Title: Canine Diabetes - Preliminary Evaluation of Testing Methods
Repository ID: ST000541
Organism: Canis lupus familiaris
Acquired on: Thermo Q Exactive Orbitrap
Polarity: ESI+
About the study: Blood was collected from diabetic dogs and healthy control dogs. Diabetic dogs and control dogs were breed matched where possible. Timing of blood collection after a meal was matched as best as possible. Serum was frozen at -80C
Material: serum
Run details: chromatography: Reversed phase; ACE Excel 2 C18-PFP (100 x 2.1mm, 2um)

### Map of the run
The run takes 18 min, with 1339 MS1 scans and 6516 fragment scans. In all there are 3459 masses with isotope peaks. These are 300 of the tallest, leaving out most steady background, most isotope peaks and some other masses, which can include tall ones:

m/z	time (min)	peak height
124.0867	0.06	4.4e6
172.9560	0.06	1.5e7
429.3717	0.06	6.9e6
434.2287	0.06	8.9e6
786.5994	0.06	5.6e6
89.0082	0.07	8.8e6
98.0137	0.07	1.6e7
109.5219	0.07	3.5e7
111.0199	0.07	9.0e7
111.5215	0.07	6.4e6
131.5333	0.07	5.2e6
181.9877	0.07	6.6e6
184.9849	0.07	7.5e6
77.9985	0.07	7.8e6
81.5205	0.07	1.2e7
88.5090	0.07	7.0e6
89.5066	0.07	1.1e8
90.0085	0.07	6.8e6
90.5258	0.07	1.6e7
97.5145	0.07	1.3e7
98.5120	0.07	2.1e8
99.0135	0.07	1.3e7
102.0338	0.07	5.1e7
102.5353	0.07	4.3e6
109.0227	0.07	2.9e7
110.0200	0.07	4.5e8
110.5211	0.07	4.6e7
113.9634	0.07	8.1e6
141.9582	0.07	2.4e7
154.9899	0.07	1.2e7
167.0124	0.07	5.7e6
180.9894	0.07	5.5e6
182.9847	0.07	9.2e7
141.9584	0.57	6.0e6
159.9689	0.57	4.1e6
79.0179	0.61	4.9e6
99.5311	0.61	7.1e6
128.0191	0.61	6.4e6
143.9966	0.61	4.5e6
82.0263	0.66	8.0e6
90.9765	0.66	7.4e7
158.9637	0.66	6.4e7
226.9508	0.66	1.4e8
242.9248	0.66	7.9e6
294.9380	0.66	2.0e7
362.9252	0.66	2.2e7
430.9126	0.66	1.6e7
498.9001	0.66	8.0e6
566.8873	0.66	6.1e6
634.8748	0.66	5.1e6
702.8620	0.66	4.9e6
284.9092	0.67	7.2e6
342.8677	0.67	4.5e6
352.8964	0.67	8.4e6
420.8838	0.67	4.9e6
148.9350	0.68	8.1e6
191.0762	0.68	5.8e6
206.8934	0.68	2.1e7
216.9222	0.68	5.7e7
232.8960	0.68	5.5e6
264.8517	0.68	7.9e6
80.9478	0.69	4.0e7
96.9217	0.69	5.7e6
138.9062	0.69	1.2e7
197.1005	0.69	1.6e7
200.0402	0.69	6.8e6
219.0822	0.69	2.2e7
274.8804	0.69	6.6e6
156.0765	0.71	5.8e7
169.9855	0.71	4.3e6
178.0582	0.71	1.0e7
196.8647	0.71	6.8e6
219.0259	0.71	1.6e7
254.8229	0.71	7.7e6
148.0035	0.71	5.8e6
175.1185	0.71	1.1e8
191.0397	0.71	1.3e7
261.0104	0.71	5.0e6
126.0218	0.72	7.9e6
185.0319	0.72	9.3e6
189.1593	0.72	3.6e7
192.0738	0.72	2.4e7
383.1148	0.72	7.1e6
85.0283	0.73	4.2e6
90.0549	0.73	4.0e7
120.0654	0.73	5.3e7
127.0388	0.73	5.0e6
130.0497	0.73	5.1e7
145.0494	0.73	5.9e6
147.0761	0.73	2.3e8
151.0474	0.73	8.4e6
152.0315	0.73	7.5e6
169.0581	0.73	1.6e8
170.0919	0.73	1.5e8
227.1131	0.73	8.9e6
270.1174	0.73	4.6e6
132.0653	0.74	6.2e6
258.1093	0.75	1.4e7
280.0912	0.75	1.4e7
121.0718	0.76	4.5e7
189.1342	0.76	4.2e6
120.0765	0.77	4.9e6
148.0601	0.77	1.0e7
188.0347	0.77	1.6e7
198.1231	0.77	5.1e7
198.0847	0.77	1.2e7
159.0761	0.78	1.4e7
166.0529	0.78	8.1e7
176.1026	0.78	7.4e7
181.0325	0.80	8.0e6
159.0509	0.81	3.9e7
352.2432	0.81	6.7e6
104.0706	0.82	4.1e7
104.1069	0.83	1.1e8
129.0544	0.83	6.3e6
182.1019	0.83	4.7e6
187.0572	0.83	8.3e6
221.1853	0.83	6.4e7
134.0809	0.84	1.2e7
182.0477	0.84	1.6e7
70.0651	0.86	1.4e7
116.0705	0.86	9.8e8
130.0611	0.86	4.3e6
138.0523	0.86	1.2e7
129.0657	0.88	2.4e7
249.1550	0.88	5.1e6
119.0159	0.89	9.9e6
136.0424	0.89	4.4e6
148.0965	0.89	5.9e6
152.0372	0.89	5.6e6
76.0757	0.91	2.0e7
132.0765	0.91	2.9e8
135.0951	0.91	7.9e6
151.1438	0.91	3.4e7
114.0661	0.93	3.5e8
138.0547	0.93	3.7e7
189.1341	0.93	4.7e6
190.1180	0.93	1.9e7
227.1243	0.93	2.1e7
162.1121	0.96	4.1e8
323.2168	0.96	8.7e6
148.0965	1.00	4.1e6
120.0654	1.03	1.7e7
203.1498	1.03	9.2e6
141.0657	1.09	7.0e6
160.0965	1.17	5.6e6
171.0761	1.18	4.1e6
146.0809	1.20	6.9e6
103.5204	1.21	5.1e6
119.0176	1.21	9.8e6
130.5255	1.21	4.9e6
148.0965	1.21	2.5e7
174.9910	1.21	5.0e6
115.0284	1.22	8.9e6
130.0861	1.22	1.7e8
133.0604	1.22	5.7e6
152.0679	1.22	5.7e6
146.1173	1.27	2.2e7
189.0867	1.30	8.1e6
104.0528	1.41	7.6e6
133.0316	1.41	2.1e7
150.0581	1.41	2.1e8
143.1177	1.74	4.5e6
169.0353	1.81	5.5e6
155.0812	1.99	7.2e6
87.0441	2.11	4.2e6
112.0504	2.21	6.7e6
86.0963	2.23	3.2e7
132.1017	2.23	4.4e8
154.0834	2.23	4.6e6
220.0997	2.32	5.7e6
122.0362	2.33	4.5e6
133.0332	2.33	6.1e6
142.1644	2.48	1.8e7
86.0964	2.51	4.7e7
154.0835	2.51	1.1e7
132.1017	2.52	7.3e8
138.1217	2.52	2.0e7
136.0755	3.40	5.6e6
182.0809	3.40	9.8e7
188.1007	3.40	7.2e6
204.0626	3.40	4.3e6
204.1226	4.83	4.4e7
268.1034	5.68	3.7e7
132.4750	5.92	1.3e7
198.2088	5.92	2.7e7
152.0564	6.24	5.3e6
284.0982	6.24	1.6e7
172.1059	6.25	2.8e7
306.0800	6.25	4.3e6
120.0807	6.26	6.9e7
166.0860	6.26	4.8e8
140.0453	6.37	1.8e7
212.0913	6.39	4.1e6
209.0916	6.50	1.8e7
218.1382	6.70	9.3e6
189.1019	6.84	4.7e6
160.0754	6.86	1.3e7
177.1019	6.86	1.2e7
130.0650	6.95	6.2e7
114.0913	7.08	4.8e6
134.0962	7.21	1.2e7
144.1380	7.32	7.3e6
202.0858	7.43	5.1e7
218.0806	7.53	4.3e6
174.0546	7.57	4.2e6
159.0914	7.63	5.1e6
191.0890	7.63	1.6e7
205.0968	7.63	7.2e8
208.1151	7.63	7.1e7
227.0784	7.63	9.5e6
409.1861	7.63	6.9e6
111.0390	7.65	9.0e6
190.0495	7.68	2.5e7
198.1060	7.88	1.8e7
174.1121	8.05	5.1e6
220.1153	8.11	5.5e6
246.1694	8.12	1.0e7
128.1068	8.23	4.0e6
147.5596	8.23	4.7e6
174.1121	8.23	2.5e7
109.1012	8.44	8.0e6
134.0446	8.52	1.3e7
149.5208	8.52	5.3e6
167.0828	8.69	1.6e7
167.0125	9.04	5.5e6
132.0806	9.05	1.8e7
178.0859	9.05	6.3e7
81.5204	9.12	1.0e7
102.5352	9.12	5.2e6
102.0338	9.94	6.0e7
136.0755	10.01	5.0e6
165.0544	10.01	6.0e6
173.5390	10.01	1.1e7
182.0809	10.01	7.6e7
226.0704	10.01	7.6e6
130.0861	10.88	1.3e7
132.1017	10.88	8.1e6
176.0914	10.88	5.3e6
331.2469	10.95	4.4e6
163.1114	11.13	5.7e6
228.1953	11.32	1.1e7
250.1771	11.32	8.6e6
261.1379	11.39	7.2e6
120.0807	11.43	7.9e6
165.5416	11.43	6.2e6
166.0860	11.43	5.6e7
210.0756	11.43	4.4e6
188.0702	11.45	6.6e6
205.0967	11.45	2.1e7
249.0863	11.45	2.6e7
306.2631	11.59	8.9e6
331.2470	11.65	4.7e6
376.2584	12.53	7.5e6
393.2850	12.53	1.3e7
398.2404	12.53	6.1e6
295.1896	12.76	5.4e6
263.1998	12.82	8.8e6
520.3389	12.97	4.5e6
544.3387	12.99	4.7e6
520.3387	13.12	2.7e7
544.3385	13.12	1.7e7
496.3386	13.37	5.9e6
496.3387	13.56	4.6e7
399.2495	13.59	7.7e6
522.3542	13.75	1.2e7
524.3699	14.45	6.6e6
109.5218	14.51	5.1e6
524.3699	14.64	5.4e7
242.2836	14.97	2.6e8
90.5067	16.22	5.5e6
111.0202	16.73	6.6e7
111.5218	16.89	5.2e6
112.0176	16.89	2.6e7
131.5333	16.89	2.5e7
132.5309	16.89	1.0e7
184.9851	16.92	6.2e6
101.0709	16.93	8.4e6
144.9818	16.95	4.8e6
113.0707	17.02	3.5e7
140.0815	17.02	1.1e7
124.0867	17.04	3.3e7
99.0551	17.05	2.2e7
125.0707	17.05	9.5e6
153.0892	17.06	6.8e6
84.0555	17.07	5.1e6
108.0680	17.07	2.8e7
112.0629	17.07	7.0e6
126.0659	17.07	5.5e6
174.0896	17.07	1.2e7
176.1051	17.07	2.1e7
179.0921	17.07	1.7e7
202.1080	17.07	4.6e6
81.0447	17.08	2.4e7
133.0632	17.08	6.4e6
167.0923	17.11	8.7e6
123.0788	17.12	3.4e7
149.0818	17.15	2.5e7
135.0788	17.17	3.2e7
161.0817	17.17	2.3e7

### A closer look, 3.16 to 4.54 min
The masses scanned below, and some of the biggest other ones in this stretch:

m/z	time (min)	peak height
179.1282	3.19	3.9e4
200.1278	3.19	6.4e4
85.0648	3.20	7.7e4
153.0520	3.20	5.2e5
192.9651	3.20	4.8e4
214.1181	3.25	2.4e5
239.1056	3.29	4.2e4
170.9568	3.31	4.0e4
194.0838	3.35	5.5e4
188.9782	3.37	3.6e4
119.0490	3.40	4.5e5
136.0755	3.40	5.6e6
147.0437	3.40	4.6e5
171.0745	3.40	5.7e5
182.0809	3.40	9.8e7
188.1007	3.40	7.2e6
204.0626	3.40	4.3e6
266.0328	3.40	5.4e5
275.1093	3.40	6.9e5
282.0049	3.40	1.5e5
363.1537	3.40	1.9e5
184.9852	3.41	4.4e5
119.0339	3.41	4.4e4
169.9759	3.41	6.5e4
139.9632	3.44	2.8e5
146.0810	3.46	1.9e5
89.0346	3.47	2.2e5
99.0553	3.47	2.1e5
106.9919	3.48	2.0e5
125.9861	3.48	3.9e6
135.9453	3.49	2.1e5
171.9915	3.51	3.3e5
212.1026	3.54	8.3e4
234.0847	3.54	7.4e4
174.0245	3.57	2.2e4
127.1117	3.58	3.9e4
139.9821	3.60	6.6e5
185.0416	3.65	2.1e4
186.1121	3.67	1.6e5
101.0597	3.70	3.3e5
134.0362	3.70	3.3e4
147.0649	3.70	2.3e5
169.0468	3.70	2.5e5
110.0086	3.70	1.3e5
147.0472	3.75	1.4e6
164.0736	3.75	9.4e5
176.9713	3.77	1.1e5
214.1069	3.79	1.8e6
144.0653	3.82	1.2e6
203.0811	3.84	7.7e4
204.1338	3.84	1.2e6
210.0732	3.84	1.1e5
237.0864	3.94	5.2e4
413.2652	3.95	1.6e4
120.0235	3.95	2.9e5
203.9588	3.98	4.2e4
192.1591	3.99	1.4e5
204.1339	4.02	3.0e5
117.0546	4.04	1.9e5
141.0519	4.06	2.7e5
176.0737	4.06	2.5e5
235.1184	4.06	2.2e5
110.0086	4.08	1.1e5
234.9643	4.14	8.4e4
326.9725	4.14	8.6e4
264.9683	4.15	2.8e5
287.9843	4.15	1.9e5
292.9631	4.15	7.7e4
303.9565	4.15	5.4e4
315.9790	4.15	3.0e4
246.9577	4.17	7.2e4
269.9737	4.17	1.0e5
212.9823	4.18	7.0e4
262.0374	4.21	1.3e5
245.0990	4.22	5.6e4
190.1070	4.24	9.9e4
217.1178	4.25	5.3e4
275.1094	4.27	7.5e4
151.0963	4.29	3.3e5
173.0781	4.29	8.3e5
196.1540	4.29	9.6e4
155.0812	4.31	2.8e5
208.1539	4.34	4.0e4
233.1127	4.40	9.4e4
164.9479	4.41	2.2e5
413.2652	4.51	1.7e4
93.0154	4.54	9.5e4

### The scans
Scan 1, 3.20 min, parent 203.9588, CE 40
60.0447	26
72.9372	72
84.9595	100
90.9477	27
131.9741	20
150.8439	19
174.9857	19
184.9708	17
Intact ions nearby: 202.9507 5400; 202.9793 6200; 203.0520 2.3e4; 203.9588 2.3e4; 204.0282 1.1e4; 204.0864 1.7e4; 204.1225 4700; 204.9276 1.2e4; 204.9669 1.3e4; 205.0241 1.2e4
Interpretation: Reads as inorganic or metal-containing ion. Estimated probability 0.80. The spectrum may be mixed.

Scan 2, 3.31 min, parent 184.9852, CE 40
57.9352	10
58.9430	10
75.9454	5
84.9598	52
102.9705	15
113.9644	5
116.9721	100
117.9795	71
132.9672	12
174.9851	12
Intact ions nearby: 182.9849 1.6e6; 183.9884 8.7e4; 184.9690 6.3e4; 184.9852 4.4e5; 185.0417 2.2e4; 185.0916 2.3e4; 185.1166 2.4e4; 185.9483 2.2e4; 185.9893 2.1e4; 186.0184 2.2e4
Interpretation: Reads as inorganic or metal-containing ion. This scan alone may not settle the call. Estimated probability 0.78.

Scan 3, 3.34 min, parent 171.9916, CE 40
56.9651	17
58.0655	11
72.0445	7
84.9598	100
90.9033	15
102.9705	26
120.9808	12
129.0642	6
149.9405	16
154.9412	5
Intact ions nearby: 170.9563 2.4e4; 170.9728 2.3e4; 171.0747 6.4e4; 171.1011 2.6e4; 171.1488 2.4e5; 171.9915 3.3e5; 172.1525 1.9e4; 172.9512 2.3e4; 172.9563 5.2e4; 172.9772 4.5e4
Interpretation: Reads as inorganic or metal-containing ion. Estimated probability 0.80.

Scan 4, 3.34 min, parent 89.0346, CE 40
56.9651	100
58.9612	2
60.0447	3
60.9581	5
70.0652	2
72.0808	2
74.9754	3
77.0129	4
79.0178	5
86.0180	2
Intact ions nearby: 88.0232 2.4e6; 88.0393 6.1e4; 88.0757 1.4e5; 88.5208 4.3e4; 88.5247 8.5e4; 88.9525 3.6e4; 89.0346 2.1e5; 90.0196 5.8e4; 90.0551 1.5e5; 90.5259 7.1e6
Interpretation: Ion formula probably C2H5N2O2+. Some main peaks are unassigned, so the spectrum may be mixed. The spectrum may be mixed.

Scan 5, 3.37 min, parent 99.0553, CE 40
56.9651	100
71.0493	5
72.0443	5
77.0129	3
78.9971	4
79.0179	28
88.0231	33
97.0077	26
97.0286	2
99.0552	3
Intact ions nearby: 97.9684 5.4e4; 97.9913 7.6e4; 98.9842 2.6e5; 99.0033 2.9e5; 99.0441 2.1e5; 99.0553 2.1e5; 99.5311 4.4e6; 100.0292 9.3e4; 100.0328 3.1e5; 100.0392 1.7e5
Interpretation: Ion formula probably C4H7N2O+. The call may need more than this one scan. Some main peaks are unassigned, so the spectrum may be mixed. The spectrum may be mixed.

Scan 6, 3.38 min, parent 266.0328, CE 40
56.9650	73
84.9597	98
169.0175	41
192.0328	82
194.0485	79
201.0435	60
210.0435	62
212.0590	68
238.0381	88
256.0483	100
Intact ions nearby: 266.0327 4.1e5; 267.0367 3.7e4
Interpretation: Reads as calcium adduct ion (CaC10H12NO5+). Estimated probability 0.68.

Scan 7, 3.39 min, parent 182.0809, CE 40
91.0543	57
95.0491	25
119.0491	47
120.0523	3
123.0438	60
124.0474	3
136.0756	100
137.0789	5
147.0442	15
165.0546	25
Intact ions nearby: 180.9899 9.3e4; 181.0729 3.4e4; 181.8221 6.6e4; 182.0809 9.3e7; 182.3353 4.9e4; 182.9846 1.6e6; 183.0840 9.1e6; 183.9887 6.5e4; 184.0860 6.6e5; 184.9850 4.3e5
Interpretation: Tyrosine, C9H11NO3, [M+H]+, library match (level 2). SMILES NC(Cc1ccc(O)cc1)C(=O)O Isomers are not excluded.
Peaks: 91.0543 = C7H7+ | 95.0491 = C6H7O+ | 119.0491 = C8H7O+ | 123.0438 = C7H7O2+ | 136.0756 = C8H10NO+ | 147.0442 = C9H7O2+ | 165.0546 = C9H9O3+

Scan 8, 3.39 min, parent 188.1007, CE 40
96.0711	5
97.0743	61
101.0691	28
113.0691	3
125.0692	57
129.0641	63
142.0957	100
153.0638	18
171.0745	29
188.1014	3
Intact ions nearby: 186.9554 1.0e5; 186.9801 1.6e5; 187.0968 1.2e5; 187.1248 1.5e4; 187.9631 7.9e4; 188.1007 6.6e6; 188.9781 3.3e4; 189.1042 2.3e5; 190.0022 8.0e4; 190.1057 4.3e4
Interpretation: Mass differences fit NH3 to 171.0745, H2O + NH3 to 153.0638, CH2O2 to 142.0957.

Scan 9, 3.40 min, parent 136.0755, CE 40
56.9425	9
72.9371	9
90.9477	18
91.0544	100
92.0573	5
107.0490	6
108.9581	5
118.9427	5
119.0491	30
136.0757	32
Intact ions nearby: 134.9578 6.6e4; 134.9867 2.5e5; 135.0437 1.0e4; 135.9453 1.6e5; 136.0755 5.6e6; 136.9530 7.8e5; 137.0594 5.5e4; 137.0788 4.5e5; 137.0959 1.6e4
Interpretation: Elutes with scan 7, whose fragments include this mass, so it may be a piece formed before the scan. From this scan alone: Ion formula C8H10NO+; adduct and structure open. May be an in-source fragment. Estimated probability 0.99.
Peaks: 91.0544 = C7H7+ | 107.0490 = C7H7O+ | 119.0491 = C8H7O+ | 136.0757 = precursor

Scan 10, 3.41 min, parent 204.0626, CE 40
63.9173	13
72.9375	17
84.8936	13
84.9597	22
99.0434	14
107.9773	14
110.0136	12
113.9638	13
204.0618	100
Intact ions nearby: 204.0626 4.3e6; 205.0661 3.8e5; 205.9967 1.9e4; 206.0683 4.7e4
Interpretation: Comes out with scan 7, and the two masses fit one molecule, C9H11NO3, as [M+H]+ there and [M+Na]+ here. So this ion is probably C9H11NNaO3+.

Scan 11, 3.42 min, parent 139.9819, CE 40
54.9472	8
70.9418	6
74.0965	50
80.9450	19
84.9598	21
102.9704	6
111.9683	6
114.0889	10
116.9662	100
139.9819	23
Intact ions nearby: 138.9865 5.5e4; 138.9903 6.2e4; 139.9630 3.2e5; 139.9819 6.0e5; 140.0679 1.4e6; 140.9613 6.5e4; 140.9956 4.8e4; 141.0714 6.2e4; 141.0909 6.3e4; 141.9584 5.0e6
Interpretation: Reads as inorganic or metal-containing ion. Estimated probability 0.80. The spectrum may be mixed.

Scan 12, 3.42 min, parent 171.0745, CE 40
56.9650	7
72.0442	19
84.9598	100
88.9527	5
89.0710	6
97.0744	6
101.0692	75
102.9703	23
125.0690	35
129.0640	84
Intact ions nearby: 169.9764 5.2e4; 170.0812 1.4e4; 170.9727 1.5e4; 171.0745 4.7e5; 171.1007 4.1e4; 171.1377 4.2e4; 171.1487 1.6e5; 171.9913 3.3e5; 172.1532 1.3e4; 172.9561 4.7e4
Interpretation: Mass differences fit C2H2O to 129.0640, CH2O2 to 125.0690.

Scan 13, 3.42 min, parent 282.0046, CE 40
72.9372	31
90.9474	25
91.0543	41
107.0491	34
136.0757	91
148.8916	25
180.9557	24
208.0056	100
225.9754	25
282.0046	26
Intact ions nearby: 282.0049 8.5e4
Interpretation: Mass differences fit C2H2O3 to 208.0056.

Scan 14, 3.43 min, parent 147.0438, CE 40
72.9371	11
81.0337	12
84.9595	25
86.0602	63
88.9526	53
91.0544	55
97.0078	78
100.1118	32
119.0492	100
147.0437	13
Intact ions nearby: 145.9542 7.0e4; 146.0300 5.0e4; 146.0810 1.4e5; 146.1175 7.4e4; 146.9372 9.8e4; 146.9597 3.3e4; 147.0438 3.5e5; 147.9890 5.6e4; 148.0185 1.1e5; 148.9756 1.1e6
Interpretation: Elutes with scan 7, whose fragments include this mass, so it may be a piece formed before the scan. Without that clue: Ion formula C9H7O2+; adduct and structure open. May be an in-source fragment.

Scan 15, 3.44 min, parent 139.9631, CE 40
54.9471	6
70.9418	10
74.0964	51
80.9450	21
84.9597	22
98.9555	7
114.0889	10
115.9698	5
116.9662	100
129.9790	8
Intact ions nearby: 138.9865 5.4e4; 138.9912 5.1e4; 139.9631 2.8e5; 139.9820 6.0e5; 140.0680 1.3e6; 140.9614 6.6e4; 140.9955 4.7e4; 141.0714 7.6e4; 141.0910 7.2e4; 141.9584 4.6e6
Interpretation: Reads as inorganic or metal-containing ion. Estimated probability 0.80. The spectrum may be mixed.

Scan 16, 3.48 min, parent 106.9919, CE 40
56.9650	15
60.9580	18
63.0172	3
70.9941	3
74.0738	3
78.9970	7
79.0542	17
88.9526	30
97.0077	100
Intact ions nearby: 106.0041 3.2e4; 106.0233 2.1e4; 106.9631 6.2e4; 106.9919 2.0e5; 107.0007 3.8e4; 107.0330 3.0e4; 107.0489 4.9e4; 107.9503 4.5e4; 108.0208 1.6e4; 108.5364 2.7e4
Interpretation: Reads as aluminium adduct ion (AlCH4O4+). This scan alone may not settle the call. Estimated probability 0.78. The spectrum may be mixed.

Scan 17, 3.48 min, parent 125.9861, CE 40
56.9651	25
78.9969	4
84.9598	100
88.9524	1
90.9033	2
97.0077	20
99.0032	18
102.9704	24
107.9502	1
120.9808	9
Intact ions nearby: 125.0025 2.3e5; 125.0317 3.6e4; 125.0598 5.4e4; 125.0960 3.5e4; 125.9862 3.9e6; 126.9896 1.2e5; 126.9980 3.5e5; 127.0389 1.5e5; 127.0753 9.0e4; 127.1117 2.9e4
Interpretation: Reads as inorganic or metal-containing ion. Estimated probability 0.80.

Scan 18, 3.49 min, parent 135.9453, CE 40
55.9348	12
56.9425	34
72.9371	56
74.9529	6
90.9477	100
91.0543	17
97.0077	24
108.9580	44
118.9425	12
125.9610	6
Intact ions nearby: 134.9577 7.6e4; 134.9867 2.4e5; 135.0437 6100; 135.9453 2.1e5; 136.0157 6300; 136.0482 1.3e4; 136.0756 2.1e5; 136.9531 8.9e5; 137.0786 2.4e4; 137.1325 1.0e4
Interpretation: Reads as inorganic or metal-containing ion. Estimated probability 0.80. The spectrum may be mixed.

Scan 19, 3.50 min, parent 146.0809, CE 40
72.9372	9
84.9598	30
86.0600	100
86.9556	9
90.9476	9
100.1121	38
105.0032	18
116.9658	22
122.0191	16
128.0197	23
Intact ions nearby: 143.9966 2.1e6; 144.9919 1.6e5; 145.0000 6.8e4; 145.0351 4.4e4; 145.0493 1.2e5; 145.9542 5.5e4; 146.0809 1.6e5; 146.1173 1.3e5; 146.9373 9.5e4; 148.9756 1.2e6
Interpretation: Ion C6H12NO3+, likely [M+H]+ of C6H11NO3; structure open. Some main peaks are unassigned, so the spectrum may be mixed. The spectrum may be mixed.

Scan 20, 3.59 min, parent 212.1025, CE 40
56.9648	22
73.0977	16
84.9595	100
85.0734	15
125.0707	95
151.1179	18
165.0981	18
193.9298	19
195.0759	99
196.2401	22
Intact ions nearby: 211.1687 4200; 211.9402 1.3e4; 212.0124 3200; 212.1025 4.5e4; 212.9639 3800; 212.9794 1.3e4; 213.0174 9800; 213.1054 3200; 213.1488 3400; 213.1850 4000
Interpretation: Ion formula probably C9H14N3O3+. Some main peaks are unassigned, so the spectrum may be mixed.

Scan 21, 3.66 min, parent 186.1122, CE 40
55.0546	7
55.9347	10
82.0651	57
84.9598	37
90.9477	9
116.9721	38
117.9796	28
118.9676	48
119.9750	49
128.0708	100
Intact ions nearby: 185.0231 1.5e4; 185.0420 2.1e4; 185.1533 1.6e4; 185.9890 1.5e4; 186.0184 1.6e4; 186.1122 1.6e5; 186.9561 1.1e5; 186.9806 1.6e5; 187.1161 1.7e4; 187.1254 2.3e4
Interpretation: Ion C9H16NO3+, likely [M+H]+ of C9H15NO3; structure open. Some main peaks are unassigned, so the spectrum may be mixed.

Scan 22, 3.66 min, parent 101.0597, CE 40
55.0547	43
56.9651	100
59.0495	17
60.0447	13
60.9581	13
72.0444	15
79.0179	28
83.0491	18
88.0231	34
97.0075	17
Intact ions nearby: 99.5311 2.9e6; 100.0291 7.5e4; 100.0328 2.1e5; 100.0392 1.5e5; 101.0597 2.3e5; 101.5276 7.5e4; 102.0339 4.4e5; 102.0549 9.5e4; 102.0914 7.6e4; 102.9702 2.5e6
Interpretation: Ion C5H9O2+, likely [M+H]+ of C5H8O2; structure open. Some main peaks are unassigned, so the spectrum may be mixed. The spectrum may be mixed.

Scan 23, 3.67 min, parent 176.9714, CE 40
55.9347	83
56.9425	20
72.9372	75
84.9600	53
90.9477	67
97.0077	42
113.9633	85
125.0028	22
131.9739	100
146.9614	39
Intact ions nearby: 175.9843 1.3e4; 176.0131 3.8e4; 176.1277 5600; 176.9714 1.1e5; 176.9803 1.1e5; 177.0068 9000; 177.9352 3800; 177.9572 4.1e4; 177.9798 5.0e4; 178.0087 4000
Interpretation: Reads as inorganic or metal-containing ion. Estimated probability 0.80. The spectrum may be mixed.

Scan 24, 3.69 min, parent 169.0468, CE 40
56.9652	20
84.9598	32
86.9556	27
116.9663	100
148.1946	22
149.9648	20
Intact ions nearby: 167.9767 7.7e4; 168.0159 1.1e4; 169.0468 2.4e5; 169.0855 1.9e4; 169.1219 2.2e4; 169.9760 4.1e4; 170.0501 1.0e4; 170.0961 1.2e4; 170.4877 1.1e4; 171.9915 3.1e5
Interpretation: Ion formula probably C6H10NaO4+. Another ion of the same compound would help confirm this. Some main peaks are unassigned, so the spectrum may be mixed.

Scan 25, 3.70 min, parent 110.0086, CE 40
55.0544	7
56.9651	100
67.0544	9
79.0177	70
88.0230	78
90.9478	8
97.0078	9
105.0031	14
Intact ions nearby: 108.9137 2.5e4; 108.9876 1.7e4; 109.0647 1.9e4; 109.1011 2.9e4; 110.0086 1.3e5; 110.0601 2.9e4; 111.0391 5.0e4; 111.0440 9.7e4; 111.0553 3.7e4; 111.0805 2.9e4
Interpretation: Unknown.

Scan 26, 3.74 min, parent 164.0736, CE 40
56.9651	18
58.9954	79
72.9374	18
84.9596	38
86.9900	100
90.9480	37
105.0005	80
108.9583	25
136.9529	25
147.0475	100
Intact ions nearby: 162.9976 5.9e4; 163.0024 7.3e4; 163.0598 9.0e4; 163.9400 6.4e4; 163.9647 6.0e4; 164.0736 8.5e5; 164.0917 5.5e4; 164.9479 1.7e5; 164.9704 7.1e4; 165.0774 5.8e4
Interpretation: Ion formula C6H14NO2S+; adduct and structure open. Estimated probability 1.00. Likely class: Carboxylic acids and derivatives.
Peaks: 58.9954 = C2H3S+ | 86.9900 = C3H3OS+ | 105.0005 = C3H5O2S+ | 147.0475 = C6H11O2S+

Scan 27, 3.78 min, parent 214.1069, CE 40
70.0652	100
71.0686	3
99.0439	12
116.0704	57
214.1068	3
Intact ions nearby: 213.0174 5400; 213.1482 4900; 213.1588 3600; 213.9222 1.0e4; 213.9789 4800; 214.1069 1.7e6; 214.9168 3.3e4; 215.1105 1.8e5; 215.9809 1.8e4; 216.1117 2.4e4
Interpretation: Ion formula C10H16NO4+; adduct and structure open. Estimated probability 0.99.
Peaks: 70.0652 = C4H8N+ | 99.0439 = C5H7O2+ | 116.0704 = C5H10NO2+ | 214.1068 = precursor

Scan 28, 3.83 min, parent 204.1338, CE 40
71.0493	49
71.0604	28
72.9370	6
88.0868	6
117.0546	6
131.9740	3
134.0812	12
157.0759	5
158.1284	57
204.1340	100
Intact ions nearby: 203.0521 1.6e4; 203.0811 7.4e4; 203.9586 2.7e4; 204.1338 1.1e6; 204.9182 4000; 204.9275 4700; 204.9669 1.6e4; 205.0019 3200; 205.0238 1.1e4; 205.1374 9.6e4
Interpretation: Ion C8H18N3O3+, likely [M+H]+ of C8H17N3O3; structure open. Estimated probability 0.97.
Peaks: 71.0493 = C4H7O+ | 71.0604 = C3H7N2+ | 88.0868 = C3H10N3+ | 117.0546 = C5H9O3+ | 134.0812 = C5H12NO3+ | 158.1284 = C7H16N3O+ | 204.1340 = precursor

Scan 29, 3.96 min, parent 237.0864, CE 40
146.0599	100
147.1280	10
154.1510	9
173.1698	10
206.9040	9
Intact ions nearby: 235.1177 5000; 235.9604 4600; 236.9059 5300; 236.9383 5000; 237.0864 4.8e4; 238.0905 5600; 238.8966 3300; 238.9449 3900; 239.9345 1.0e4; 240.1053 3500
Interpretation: Ion formula C11H13N2O4+; adduct and structure open. Estimated probability 0.92.
Ranked candidates for C11H12N2O4 [M+H]+: Formylkynurenine, NC(CC(=O)c1ccccc1NC=O)C(=O)O: 0.34 | something else: 0.66
Peaks: 146.0599 = C9H8NO+

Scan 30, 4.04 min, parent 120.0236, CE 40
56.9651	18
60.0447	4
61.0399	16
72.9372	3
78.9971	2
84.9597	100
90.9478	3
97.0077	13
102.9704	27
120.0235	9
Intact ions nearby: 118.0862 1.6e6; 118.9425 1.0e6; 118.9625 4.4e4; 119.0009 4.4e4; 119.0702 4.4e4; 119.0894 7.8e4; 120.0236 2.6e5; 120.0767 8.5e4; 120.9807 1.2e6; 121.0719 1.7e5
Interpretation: Reads as inorganic or metal-containing ion. Estimated probability 0.80.

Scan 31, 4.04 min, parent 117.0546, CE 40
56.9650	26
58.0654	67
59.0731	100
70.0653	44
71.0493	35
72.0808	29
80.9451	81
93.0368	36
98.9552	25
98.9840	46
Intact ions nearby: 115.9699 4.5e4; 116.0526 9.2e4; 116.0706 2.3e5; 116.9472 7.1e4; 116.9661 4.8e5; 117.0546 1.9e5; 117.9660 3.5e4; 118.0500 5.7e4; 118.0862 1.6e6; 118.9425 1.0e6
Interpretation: Mass differences fit CH2O2 to 71.0493. The spectrum may be mixed.

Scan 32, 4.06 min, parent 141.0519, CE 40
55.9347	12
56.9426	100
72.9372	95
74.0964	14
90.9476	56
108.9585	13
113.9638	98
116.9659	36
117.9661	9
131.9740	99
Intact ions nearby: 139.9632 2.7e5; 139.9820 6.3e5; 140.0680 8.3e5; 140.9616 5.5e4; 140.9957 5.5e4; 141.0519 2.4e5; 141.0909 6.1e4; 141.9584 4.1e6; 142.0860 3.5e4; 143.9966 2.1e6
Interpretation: Reads as inorganic or metal-containing ion. Estimated probability 0.80. The spectrum may be mixed.

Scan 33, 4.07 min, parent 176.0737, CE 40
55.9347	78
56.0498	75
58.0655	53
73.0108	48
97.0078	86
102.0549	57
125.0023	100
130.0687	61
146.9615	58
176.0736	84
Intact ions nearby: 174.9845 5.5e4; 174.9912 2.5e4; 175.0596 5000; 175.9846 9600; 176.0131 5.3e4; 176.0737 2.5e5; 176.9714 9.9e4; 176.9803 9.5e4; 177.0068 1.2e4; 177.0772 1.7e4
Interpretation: Ion formula probably C7H14NO2S+. The call may need more than this one scan. Some main peaks are unassigned, so the spectrum may be mixed.

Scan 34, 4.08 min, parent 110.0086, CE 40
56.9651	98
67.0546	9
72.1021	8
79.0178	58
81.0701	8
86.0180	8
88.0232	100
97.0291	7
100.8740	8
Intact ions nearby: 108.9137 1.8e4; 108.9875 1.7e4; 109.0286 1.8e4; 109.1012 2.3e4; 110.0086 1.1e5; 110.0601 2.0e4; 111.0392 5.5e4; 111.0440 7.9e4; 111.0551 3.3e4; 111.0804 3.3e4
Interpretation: No annotation.

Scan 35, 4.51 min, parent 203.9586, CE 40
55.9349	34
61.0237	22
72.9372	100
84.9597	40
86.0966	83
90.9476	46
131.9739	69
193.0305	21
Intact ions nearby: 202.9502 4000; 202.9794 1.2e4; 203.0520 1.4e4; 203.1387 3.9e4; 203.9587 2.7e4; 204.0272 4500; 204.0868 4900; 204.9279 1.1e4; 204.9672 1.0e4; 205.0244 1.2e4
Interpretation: Reads as inorganic or metal-containing ion. Estimated probability 0.80.

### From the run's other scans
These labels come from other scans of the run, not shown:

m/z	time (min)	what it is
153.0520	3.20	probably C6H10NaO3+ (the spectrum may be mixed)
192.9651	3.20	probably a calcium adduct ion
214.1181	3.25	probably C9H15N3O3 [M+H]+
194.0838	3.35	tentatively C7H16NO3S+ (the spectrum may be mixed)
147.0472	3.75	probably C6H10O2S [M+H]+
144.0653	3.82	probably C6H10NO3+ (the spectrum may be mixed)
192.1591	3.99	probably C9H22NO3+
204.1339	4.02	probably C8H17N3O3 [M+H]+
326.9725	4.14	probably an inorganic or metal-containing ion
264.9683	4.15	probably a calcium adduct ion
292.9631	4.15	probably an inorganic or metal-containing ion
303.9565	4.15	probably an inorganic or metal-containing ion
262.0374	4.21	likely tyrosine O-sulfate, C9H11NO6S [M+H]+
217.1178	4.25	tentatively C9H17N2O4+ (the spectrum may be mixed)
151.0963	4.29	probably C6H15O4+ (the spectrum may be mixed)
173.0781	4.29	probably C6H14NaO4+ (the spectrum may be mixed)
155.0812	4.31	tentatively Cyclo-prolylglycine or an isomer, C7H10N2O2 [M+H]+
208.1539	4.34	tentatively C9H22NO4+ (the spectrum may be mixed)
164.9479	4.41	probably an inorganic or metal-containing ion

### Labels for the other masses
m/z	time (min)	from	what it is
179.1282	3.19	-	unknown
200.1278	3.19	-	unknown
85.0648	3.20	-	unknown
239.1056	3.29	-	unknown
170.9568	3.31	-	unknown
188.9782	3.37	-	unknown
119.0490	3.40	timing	probably an in-source fragment of the molecule that gives 182.0809 (putatively Tyrosine)
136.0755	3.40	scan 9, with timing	C8H10NO+, probably an in-source fragment of the molecule that gives 182.0809 (putatively Tyrosine)
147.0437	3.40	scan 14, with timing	C9H7O2+, probably an in-source fragment of the molecule that gives 182.0809 (putatively Tyrosine)
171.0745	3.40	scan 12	unknown
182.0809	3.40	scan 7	putatively Tyrosine, C9H11NO3 [M+H]+
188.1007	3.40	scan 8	unknown
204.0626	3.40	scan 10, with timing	probably [M+Na]+ of the molecule that gives 182.0809 (putatively Tyrosine)
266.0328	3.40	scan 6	probably a calcium adduct ion
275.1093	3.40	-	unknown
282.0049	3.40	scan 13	unknown
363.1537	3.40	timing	probably [2M+H]+ of the molecule that gives 182.0809 (putatively Tyrosine)
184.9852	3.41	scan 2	probably an inorganic or metal-containing ion
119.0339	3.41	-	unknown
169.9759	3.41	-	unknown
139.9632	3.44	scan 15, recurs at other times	probably an inorganic or metal-containing ion (perhaps background, or a peak's tail)
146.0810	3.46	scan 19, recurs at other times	probably C6H11NO3 [M+H]+ (the spectrum may be mixed) (perhaps background, or a peak's tail)
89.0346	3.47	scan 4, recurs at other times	tentatively C2H5N2O2+ (the spectrum may be mixed) (perhaps background, or a peak's tail)
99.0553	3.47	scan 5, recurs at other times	tentatively C4H7N2O+ (the spectrum may be mixed) (perhaps background, or a peak's tail)
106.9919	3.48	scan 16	probably an aluminium adduct ion
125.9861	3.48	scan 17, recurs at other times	probably an inorganic or metal-containing ion (perhaps background, or a peak's tail)
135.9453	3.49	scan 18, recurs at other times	probably an inorganic or metal-containing ion (perhaps background, or a peak's tail)
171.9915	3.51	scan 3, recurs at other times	probably an inorganic or metal-containing ion (perhaps background, or a peak's tail)
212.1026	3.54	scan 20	tentatively C9H14N3O3+ (the spectrum may be mixed)
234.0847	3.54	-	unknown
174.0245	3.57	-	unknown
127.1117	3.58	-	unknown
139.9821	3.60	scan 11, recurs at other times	probably an inorganic or metal-containing ion (perhaps background, or a peak's tail)
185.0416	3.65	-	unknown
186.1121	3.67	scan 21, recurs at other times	probably C9H15NO3 [M+H]+ (the spectrum may be mixed) (perhaps background, or a peak's tail)
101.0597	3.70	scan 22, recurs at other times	probably C5H8O2 [M+H]+ (the spectrum may be mixed) (perhaps background, or a peak's tail)
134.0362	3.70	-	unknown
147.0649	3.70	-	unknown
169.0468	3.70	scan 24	tentatively C6H10NaO4+ (the spectrum may be mixed)
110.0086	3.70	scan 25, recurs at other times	unknown (perhaps background, or a peak's tail)
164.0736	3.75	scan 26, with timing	probably [M+NH4]+ of the molecule that gives 147.0472 (C6H10O2S)
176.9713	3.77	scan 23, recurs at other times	probably an inorganic or metal-containing ion (perhaps background, or a peak's tail)
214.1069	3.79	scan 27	C10H16NO4+
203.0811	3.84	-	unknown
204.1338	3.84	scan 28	probably C8H17N3O3 [M+H]+
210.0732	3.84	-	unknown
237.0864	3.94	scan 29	C11H13N2O4+
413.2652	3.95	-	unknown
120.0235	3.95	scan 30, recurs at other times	probably an inorganic or metal-containing ion (perhaps background, or a peak's tail)
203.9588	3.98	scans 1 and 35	probably an inorganic or metal-containing ion
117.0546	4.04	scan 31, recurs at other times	unknown (perhaps background, or a peak's tail)
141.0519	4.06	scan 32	probably an inorganic or metal-containing ion
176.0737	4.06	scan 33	tentatively C7H14NO2S+ (the spectrum may be mixed)
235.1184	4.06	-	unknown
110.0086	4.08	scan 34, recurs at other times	unknown (perhaps background, or a peak's tail)
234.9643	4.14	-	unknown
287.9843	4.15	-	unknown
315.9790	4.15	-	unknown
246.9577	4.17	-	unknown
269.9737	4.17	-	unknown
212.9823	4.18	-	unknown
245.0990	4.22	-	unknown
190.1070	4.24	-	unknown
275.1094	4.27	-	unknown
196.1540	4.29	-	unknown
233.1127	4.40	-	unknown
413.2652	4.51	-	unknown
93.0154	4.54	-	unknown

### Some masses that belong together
- At 3.40 min, 6 masses probably come from one molecule, putatively Tyrosine (C9H11NO3): 182.0809 [M+H]+, 204.0626 [M+Na]+, 363.1537 [2M+H]+, 119.0490 fragment, 136.0755 fragment and 147.0437 fragment.
- At 3.75 min, 2 masses probably come from one molecule, C6H10O2S: 147.0472 [M+H]+ and 164.0736 [M+NH4]+.